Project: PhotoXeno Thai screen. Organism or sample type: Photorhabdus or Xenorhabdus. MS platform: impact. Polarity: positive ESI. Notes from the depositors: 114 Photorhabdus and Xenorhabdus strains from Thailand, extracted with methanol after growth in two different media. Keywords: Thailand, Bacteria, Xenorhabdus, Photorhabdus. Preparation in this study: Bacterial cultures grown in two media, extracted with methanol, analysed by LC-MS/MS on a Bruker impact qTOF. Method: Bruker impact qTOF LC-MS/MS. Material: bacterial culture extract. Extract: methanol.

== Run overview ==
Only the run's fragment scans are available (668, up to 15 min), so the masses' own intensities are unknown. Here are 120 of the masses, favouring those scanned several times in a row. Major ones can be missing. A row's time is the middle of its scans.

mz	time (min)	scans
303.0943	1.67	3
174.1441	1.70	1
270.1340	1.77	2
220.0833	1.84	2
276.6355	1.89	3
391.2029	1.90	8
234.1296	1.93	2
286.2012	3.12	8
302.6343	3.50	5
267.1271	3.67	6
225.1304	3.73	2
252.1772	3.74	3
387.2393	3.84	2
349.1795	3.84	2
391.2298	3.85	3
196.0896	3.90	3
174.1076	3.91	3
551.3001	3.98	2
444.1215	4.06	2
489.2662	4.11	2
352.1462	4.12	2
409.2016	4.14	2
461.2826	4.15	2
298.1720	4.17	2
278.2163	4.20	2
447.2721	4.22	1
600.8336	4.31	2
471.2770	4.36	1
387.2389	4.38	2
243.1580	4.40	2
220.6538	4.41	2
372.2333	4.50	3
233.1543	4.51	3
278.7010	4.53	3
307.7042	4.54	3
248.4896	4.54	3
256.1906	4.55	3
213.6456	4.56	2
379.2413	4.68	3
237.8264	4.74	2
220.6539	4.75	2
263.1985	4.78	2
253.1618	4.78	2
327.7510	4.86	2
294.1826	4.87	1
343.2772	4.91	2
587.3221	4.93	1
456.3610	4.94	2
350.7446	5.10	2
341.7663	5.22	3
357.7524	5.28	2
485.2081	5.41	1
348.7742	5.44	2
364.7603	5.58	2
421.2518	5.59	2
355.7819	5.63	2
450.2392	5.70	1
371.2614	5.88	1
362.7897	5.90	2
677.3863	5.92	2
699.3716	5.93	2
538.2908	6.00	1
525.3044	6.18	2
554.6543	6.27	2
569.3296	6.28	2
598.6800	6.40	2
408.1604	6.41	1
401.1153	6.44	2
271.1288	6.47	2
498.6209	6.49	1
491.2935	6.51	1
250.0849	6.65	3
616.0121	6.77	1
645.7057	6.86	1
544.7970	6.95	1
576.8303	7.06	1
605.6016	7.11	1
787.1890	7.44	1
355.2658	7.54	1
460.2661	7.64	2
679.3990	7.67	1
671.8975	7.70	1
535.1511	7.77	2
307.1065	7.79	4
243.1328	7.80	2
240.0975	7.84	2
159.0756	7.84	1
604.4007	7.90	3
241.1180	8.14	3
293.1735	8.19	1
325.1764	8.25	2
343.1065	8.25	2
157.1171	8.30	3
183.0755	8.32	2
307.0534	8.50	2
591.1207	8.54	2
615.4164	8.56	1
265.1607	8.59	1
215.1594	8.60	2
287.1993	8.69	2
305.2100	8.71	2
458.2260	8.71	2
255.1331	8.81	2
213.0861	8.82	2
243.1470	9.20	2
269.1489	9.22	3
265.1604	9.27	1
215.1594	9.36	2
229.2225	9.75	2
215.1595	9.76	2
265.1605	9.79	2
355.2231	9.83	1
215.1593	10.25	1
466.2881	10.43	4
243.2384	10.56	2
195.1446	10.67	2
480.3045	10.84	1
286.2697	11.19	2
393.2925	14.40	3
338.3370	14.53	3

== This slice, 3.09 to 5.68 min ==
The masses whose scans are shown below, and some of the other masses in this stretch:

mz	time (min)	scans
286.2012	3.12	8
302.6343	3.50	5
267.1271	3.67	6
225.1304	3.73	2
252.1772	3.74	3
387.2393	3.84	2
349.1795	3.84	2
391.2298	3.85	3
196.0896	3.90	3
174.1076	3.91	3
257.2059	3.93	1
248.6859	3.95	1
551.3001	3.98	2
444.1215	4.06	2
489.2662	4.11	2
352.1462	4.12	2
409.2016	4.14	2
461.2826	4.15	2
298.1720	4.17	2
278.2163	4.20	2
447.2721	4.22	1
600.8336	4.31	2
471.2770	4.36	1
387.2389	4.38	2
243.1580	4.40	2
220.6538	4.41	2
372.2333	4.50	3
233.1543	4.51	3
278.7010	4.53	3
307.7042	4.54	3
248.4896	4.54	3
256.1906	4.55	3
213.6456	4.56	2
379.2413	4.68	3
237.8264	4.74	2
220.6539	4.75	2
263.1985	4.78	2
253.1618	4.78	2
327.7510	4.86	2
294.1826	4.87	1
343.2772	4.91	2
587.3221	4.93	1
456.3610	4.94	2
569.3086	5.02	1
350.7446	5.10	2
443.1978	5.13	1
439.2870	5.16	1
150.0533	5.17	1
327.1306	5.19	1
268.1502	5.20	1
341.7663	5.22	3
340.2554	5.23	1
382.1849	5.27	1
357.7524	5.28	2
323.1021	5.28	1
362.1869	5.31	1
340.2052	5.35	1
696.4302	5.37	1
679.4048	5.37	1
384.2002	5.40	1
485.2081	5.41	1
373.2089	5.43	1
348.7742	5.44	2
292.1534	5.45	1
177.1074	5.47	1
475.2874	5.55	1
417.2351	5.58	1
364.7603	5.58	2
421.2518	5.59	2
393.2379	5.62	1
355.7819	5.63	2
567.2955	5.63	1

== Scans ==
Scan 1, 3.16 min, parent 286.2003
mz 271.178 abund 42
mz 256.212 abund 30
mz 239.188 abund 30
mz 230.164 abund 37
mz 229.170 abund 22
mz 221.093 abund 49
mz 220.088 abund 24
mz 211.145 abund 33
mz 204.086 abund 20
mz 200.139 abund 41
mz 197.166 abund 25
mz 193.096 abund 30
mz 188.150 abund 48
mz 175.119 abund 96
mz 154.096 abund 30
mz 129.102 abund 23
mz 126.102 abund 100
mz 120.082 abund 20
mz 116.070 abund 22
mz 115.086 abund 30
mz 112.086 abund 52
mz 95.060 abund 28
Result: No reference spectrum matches. Ranked ion formulas (unconfirmed): C15H28NO4+, score 0.32. Low-mass fragments fit 116.070 C5H10NO2+.

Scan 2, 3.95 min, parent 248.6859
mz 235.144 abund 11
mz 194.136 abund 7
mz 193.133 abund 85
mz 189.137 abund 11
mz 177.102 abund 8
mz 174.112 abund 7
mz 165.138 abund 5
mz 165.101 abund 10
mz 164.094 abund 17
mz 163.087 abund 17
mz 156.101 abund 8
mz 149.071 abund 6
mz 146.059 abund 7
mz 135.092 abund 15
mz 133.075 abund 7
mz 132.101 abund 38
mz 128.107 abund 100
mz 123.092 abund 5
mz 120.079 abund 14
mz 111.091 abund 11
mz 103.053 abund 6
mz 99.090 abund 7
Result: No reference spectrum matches. No formula scored well.

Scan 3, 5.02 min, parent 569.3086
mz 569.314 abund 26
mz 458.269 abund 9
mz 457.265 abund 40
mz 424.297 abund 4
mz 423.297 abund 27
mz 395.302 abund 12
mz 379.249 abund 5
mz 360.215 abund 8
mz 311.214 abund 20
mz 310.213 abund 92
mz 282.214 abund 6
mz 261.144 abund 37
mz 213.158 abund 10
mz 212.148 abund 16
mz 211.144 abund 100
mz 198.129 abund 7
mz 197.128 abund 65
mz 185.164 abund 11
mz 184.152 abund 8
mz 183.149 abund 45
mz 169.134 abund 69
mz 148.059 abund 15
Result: Tentatively dodecaethylene glycol, OCCOCCOCCOCCOCCOCCOCCOCCOCCOCCOCCOCCO (C24H50O13, [M+Na]+). This ion alone may not settle the call.
Fragment ions:
  379.249 = C22H35O5+
  395.302 = C20H43O7+ (C4H7NaO6 lost)
  423.297 = C21H43O8+ (C3H7NaO5 lost)
  457.265 = C20H41O11+ (C4H9NaO2 lost)
  569.314 = precursor

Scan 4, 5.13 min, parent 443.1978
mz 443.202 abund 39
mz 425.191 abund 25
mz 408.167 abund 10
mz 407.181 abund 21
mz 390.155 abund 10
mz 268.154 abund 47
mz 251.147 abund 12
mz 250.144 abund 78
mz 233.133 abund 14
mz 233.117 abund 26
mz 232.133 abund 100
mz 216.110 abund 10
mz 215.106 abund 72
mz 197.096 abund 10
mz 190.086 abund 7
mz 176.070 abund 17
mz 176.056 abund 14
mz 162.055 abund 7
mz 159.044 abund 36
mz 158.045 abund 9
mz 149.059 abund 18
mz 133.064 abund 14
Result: [M+H]+ of C20H30N2O9, probably Amicoumacin B, CC(C)CC(NC(=O)C(O)C(O)C(N)CC(=O)O)C(O)Cc1cccc(O)c1C(=O)O. Likely class: Carboxylic acids and derivatives.
Fragment ions:
  133.064 = C9H9O+
  149.059 = C9H9O2+
  158.045 = C6H8NO4+
  159.044 = C10H7O2+
  162.055 = C9H8NO2+
  176.070 = C10H10NO2+
  190.086 = C11H12NO2+
  197.096 = C14H13O+
  215.106 = C14H15O2+
  232.133 = C14H18NO2+
  233.117 = C14H17O3+
  233.133 = C18H17+
  250.144 = C14H20NO3+ (C6H11NO6 lost)
  268.154 = C14H22NO4+ from *NC(CC(C)C)C(O)Cc1cccc(O)c1C(=O)O
  390.155 = C20H24NO7+ (2 H2O + NH3 lost)
  407.181 = C20H27N2O7+ (2 H2O lost)
  408.167 = C20H26NO8+ (H2O + NH3 lost)
  425.191 = C20H29N2O8+ (H2O lost)
  443.202 = precursor
Possible structures for C20H30N2O9 [M+H]+ (probability):
  Amicoumacin B, CC(C)CC(NC(=O)C(O)C(O)C(N)CC(=O)O)C(O)Cc1cccc(O)c1C(=O)O 74%
  something else 26%

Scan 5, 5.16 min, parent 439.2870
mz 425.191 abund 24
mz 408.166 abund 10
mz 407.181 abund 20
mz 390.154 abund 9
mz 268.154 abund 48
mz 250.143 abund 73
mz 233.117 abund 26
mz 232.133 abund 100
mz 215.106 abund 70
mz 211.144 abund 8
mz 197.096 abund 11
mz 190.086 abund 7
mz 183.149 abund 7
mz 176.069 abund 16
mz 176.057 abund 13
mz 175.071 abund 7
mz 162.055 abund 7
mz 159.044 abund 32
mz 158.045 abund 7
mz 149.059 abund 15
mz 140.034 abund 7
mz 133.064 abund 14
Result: Tentative composition C22H39N4O5+.
Fragment ions:
  133.064 = C9H9O+
  140.034 = C6H6NO3+
  149.059 = C9H9O2+
  158.045 = C6H8NO4+
  159.044 = C10H7O2+
  162.055 = C9H8NO2+
  175.071 = C6H11N2O4+
  176.069 = C10H10NO2+
  183.149 = C10H19N2O+
  190.086 = C11H12NO2+
  197.096 = C14H13O+
  211.144 = C11H19N2O2+
  215.106 = C14H15O2+
  232.133 = C14H18NO2+
  233.117 = C14H17O3+
  250.143 = C14H20NO3+ (C8H19N3O2 lost)
  268.154 = C14H22NO4+ (C8H17N3O lost)

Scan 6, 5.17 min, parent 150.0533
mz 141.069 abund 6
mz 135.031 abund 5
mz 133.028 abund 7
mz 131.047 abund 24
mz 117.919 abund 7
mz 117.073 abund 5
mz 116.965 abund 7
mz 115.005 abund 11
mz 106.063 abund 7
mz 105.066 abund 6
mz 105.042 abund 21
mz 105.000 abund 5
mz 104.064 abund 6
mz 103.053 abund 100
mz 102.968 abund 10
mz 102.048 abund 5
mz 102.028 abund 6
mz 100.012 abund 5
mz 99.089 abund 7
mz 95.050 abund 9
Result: Tentative composition C8H8NO2+.

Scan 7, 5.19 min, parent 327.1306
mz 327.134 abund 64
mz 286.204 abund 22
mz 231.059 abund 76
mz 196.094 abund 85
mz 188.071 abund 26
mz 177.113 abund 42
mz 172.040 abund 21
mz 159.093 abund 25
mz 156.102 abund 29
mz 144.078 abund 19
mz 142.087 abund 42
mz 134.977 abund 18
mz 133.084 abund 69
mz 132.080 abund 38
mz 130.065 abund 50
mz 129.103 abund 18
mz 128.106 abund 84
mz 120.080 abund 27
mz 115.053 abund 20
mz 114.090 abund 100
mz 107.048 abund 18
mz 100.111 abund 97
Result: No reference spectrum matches. Ranked ion formulas (unconfirmed): C18H19N2O4+, score 0.40. Low-mass fragments fit 142.087 C7H12NO2+, 100.111 C6H14N+.

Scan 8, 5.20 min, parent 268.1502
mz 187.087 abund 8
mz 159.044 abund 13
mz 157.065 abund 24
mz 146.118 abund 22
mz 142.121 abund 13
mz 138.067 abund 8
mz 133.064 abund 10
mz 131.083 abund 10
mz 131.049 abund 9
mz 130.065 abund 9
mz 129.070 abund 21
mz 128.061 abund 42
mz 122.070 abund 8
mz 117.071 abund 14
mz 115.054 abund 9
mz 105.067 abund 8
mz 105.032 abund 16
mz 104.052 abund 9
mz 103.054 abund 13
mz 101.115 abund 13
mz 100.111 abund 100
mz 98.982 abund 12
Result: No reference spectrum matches. Ranked ion formulas (unconfirmed): C14H22NO4+, score 0.16. Low-mass fragments fit 100.111 C6H14N+.

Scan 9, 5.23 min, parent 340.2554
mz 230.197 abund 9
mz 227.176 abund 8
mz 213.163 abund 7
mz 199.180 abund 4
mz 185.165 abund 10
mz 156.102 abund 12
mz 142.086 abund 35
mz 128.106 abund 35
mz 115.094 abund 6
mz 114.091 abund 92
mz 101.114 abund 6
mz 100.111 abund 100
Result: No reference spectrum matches. Ranked ion formulas (unconfirmed): C18H34N3O3+, score 0.16. Low-mass fragments fit 100.111 C6H14N+.

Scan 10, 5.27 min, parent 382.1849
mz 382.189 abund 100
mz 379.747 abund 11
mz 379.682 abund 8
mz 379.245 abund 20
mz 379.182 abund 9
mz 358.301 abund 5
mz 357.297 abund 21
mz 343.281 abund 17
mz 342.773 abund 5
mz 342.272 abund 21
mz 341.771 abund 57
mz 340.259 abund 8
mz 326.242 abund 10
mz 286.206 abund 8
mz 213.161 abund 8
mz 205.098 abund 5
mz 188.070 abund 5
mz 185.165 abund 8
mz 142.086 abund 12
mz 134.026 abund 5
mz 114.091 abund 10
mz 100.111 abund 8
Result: Tentative composition C19H28NO7+. A better scan would help confirm this. Much of the strong signal is not assigned to this ion.

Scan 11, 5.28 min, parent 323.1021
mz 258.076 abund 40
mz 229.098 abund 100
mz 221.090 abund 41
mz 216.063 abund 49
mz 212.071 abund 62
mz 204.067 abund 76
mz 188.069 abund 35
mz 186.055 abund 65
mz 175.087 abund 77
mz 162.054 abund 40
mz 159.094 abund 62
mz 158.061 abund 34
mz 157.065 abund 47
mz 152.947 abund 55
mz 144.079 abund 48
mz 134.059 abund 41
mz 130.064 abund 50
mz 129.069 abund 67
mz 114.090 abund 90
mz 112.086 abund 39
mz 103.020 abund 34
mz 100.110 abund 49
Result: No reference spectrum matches. Ranked ion formulas (unconfirmed): C18H15N2O4+, score 0.20. Low-mass fragments fit 100.110 C6H14N+.

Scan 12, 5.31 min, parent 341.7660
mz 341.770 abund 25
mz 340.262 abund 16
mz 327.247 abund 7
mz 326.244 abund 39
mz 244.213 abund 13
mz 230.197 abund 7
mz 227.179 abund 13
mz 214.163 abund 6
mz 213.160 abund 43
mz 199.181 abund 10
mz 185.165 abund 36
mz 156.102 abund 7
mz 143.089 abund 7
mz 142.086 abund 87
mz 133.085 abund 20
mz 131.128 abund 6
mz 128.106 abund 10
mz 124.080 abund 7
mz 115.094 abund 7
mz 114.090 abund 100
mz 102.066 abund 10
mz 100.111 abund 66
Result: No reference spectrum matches. No formula scored well. Low-mass fragments fit 131.128 C5H15N4+, 100.111 C6H14N+.

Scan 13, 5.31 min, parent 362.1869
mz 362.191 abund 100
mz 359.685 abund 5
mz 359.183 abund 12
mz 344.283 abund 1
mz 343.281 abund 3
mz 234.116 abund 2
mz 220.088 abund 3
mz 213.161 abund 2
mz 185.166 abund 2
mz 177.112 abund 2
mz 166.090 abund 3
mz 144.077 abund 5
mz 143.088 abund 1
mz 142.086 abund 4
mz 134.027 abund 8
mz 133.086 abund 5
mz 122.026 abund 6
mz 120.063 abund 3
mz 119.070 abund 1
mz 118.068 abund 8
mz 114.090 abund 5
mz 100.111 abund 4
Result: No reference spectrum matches. No formula scored well. Low-mass fragments fit 120.063 C4H10NO3+, 100.111 C6H14N+.

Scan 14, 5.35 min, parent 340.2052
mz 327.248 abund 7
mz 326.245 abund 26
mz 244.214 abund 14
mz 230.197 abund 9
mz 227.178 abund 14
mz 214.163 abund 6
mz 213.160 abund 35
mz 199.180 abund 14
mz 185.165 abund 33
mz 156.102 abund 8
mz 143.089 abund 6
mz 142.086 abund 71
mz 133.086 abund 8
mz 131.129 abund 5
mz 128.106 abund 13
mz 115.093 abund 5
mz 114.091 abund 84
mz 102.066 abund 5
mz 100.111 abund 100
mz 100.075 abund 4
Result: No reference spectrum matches. No formula scored well. Low-mass fragments fit 131.129 C5H15N4+, 100.111 C6H14N+.

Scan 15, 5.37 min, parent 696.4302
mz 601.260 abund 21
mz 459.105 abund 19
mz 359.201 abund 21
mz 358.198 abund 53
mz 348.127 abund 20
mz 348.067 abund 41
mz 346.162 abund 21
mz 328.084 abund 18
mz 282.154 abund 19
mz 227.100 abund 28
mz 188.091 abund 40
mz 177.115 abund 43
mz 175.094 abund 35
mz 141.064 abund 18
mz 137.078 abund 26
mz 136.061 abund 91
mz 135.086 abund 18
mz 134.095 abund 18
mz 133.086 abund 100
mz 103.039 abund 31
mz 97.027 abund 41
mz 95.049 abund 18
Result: Tentative composition C30H66NO16+. A better scan would help confirm this.
Fragment ions:
  95.049 = C6H7O+
  97.027 = C5H5O2+
  103.039 = C4H7O3+
  133.086 = C6H13O3+
  175.094 = C8H15O4+
  188.091 = C8H14NO4+
  282.154 = C11H24NO7+
  328.084 = C10H18NO11+
  346.162 = C19H24NO5+
  348.127 = C14H22NO9+
  358.198 = C21H28NO4+

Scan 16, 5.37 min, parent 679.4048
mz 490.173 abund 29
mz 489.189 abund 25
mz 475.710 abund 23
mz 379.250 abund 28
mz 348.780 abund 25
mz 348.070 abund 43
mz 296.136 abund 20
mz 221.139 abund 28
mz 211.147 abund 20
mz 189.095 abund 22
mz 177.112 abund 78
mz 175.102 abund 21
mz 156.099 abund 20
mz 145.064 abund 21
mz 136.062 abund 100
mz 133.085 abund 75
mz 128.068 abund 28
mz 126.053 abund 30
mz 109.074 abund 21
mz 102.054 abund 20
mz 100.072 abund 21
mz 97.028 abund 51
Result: Tentative composition C30H63O16+. A better scan would help confirm this.

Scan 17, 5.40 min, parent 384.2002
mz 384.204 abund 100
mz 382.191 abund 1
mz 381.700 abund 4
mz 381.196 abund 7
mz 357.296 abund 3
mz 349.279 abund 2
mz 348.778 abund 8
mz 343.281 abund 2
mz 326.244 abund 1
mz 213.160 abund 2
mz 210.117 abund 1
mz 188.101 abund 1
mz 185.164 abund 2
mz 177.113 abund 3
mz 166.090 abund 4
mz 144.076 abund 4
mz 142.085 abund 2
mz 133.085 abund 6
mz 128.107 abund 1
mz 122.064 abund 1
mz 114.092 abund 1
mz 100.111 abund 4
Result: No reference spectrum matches. No formula scored well. Low-mass fragments fit 100.111 C6H14N+.

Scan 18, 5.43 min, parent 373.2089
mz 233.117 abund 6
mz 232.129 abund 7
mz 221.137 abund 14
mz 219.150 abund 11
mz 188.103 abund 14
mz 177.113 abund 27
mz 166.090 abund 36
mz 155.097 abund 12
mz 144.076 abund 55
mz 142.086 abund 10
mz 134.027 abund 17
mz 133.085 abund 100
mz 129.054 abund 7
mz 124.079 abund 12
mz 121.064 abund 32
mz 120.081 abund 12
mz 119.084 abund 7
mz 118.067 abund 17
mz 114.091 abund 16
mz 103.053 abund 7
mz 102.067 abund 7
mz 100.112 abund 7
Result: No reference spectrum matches. No formula scored well. Low-mass fragments fit 100.112 C6H14N+.

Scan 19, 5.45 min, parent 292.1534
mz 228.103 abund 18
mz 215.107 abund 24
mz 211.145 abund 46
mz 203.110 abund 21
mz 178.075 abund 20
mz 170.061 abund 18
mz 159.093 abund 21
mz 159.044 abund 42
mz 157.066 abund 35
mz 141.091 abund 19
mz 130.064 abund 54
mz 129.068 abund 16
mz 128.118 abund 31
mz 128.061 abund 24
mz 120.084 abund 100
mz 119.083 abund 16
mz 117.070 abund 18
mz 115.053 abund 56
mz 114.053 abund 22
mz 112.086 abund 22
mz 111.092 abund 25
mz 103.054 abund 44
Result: Ion C13H26NO4S+, likely [M+H]+ of C13H25NO4S; structure open. A better scan would help confirm this.
Fragment ions:
  103.054 = C8H7+
  114.053 = C5H8NO2+ (C8H18O2S lost)
  115.053 = C9H7+
  117.070 = C9H9+
  119.083 = C9H11+
  120.084 = C5H14NS+ (C8H12O4 lost)
  129.068 = C10H9+
  130.064 = C9H8N+
  141.091 = C8H13O2+ (C5H13NO2S lost)
  203.110 = C10H19O2S+ (C3H7NO2 lost)
  215.107 = C11H19O2S+ (C2H7NO2 lost)
  228.103 = C11H18NO2S+
Possible structures for C13H25NO4S [M+H]+ (probability):
  NC(CCSCCCCCCCCC(=O)O)C(=O)O (in silico) 14%
  something else 86%

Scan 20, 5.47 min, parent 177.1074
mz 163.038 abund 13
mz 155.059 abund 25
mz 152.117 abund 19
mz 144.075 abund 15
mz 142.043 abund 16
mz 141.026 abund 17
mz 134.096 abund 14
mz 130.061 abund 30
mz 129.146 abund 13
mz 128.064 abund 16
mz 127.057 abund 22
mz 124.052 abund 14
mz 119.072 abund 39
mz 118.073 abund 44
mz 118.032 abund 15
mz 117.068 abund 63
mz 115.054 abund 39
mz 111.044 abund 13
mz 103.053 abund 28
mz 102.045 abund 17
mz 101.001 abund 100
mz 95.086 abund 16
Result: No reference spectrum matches. No formula scored well.

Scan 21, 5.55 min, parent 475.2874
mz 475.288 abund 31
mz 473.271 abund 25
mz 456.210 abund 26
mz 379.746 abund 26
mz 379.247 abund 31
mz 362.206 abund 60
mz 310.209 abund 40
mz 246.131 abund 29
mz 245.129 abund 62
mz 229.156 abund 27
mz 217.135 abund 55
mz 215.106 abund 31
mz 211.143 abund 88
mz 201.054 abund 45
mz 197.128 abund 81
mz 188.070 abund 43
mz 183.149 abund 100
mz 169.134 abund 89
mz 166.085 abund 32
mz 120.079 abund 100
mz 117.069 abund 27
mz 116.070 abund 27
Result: Ion C25H39N4O5+, likely [M+H]+ of C25H38N4O5; structure open. A better scan would help confirm this.
Fragment ions:
  116.070 = C5H10NO2+
  117.069 = C9H9+
  120.079 = C8H10N+
  166.085 = C9H12NO2+
  169.134 = C9H17N2O+
  183.149 = C10H19N2O+
  188.070 = C11H10NO2+
  197.128 = C10H17N2O2+
  201.054 = C12H9O3+
  211.143 = C11H19N2O2+
  215.106 = C14H15O2+
  310.209 = C16H28N3O3+ (C9H11NO2 lost)
  475.288 = precursor
Possible structures for C25H38N4O5 [M+H]+ (probability):
  CC(C)CC(N)C(=O)N1CCCC1C(=O)NC(C(=O)NC(Cc1ccccc1)C(=O)O)C(C)C (in silico) 7%
  CCC(C)C(N)C(=O)N1CCCC1C(=O)NC(C(=O)NC(Cc1ccccc1)C(=O)O)C(C)C (in silico) 7%
  something else 86%

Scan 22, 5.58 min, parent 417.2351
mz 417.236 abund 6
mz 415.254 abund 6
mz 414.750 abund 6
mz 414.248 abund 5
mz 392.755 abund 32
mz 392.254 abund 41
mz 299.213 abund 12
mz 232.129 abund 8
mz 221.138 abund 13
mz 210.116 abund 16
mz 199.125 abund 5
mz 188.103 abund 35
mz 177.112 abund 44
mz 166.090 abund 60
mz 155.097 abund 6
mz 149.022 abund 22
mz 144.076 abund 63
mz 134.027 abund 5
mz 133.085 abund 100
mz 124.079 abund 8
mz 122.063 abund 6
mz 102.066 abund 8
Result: Ion C23H33N2O5+, likely [M+H]+ of C23H32N2O5; structure open.
Fragment ions:
  149.022 = C8H5O3+
  299.213 = C19H27N2O+ (C4H6O4 lost)
  417.236 = precursor

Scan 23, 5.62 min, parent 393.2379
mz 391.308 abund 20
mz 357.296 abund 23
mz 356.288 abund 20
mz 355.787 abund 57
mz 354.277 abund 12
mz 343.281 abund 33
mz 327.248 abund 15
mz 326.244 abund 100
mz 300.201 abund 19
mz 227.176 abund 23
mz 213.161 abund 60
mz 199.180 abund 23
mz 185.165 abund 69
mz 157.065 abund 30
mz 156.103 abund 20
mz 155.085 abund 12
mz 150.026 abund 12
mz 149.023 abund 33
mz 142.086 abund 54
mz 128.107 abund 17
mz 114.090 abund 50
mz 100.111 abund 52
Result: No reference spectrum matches. No formula scored well. Low-mass fragments fit 156.103 C8H14NO2+, 100.111 C6H14N+.

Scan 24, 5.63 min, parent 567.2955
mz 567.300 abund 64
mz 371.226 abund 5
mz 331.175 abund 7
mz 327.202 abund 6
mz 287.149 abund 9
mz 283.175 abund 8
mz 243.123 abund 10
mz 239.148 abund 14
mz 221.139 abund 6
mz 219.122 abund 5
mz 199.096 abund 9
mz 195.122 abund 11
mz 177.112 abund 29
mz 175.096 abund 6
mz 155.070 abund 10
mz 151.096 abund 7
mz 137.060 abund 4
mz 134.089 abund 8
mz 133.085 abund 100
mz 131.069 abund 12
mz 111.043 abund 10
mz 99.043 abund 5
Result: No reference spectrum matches. Ranked ion formulas (unconfirmed): C26H47O13+, score 0.28; C30H47O8S+, score 0.08.

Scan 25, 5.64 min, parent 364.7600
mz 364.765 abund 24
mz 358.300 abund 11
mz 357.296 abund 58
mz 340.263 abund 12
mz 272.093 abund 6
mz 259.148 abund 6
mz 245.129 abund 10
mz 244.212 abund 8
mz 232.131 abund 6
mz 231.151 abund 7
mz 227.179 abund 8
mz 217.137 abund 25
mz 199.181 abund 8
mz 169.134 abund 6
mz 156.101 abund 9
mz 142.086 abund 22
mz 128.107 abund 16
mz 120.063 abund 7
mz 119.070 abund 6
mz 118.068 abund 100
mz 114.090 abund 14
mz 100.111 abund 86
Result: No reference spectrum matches. No formula scored well. Low-mass fragments fit 120.063 C4H10NO3+, 100.111 C6H14N+.

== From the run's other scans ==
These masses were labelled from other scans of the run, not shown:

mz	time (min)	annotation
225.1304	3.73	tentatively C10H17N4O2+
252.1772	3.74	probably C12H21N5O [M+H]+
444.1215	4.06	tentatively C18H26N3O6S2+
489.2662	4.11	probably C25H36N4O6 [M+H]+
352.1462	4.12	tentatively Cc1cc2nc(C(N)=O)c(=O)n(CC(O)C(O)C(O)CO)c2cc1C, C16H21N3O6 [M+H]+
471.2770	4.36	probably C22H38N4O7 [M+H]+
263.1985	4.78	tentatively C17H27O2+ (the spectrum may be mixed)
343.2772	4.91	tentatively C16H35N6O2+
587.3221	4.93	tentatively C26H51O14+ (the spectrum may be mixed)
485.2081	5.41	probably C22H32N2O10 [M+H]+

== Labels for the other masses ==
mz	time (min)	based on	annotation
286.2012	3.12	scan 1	unknown
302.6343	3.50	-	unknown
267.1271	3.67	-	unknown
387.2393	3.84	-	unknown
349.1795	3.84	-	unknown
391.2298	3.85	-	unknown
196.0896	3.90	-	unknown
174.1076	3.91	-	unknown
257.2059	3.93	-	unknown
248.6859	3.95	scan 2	unknown
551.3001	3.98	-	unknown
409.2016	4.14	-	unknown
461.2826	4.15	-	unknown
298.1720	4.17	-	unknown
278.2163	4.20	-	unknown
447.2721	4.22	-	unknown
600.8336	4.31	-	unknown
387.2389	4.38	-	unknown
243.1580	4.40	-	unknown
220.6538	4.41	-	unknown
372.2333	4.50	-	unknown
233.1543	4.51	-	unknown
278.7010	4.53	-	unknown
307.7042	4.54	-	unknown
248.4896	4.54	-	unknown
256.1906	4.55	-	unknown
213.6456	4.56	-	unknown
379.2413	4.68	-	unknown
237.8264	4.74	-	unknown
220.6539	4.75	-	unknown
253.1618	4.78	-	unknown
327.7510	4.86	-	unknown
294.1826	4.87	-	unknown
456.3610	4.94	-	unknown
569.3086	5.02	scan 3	tentatively dodecaethylene glycol, C24H50O13 [M+Na]+, usually a lab contaminant
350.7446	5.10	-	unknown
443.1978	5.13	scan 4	likely Amicoumacin B, C20H30N2O9 [M+H]+
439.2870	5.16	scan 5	tentatively C22H39N4O5+
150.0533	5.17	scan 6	tentatively C8H8NO2+
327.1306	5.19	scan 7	unknown
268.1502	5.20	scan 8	unknown
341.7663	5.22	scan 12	unknown
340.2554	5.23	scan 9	unknown
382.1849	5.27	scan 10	tentatively C19H28NO7+ (the spectrum may be mixed)
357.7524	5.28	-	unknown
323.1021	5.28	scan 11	unknown
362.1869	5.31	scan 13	unknown
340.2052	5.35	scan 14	unknown
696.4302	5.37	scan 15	tentatively C30H66NO16+
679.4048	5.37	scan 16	tentatively C30H63O16+
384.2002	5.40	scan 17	unknown
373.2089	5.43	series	probably an ethoxylated polymer, one of a series 44.026 Da apart in neutral mass
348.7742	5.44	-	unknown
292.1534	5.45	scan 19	probably C13H25NO4S [M+H]+
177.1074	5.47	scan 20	unknown
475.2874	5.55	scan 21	probably C25H38N4O5 [M+H]+
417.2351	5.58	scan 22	probably C23H32N2O5 [M+H]+
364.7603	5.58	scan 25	unknown
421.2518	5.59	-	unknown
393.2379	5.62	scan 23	unknown
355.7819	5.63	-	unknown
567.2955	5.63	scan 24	unknown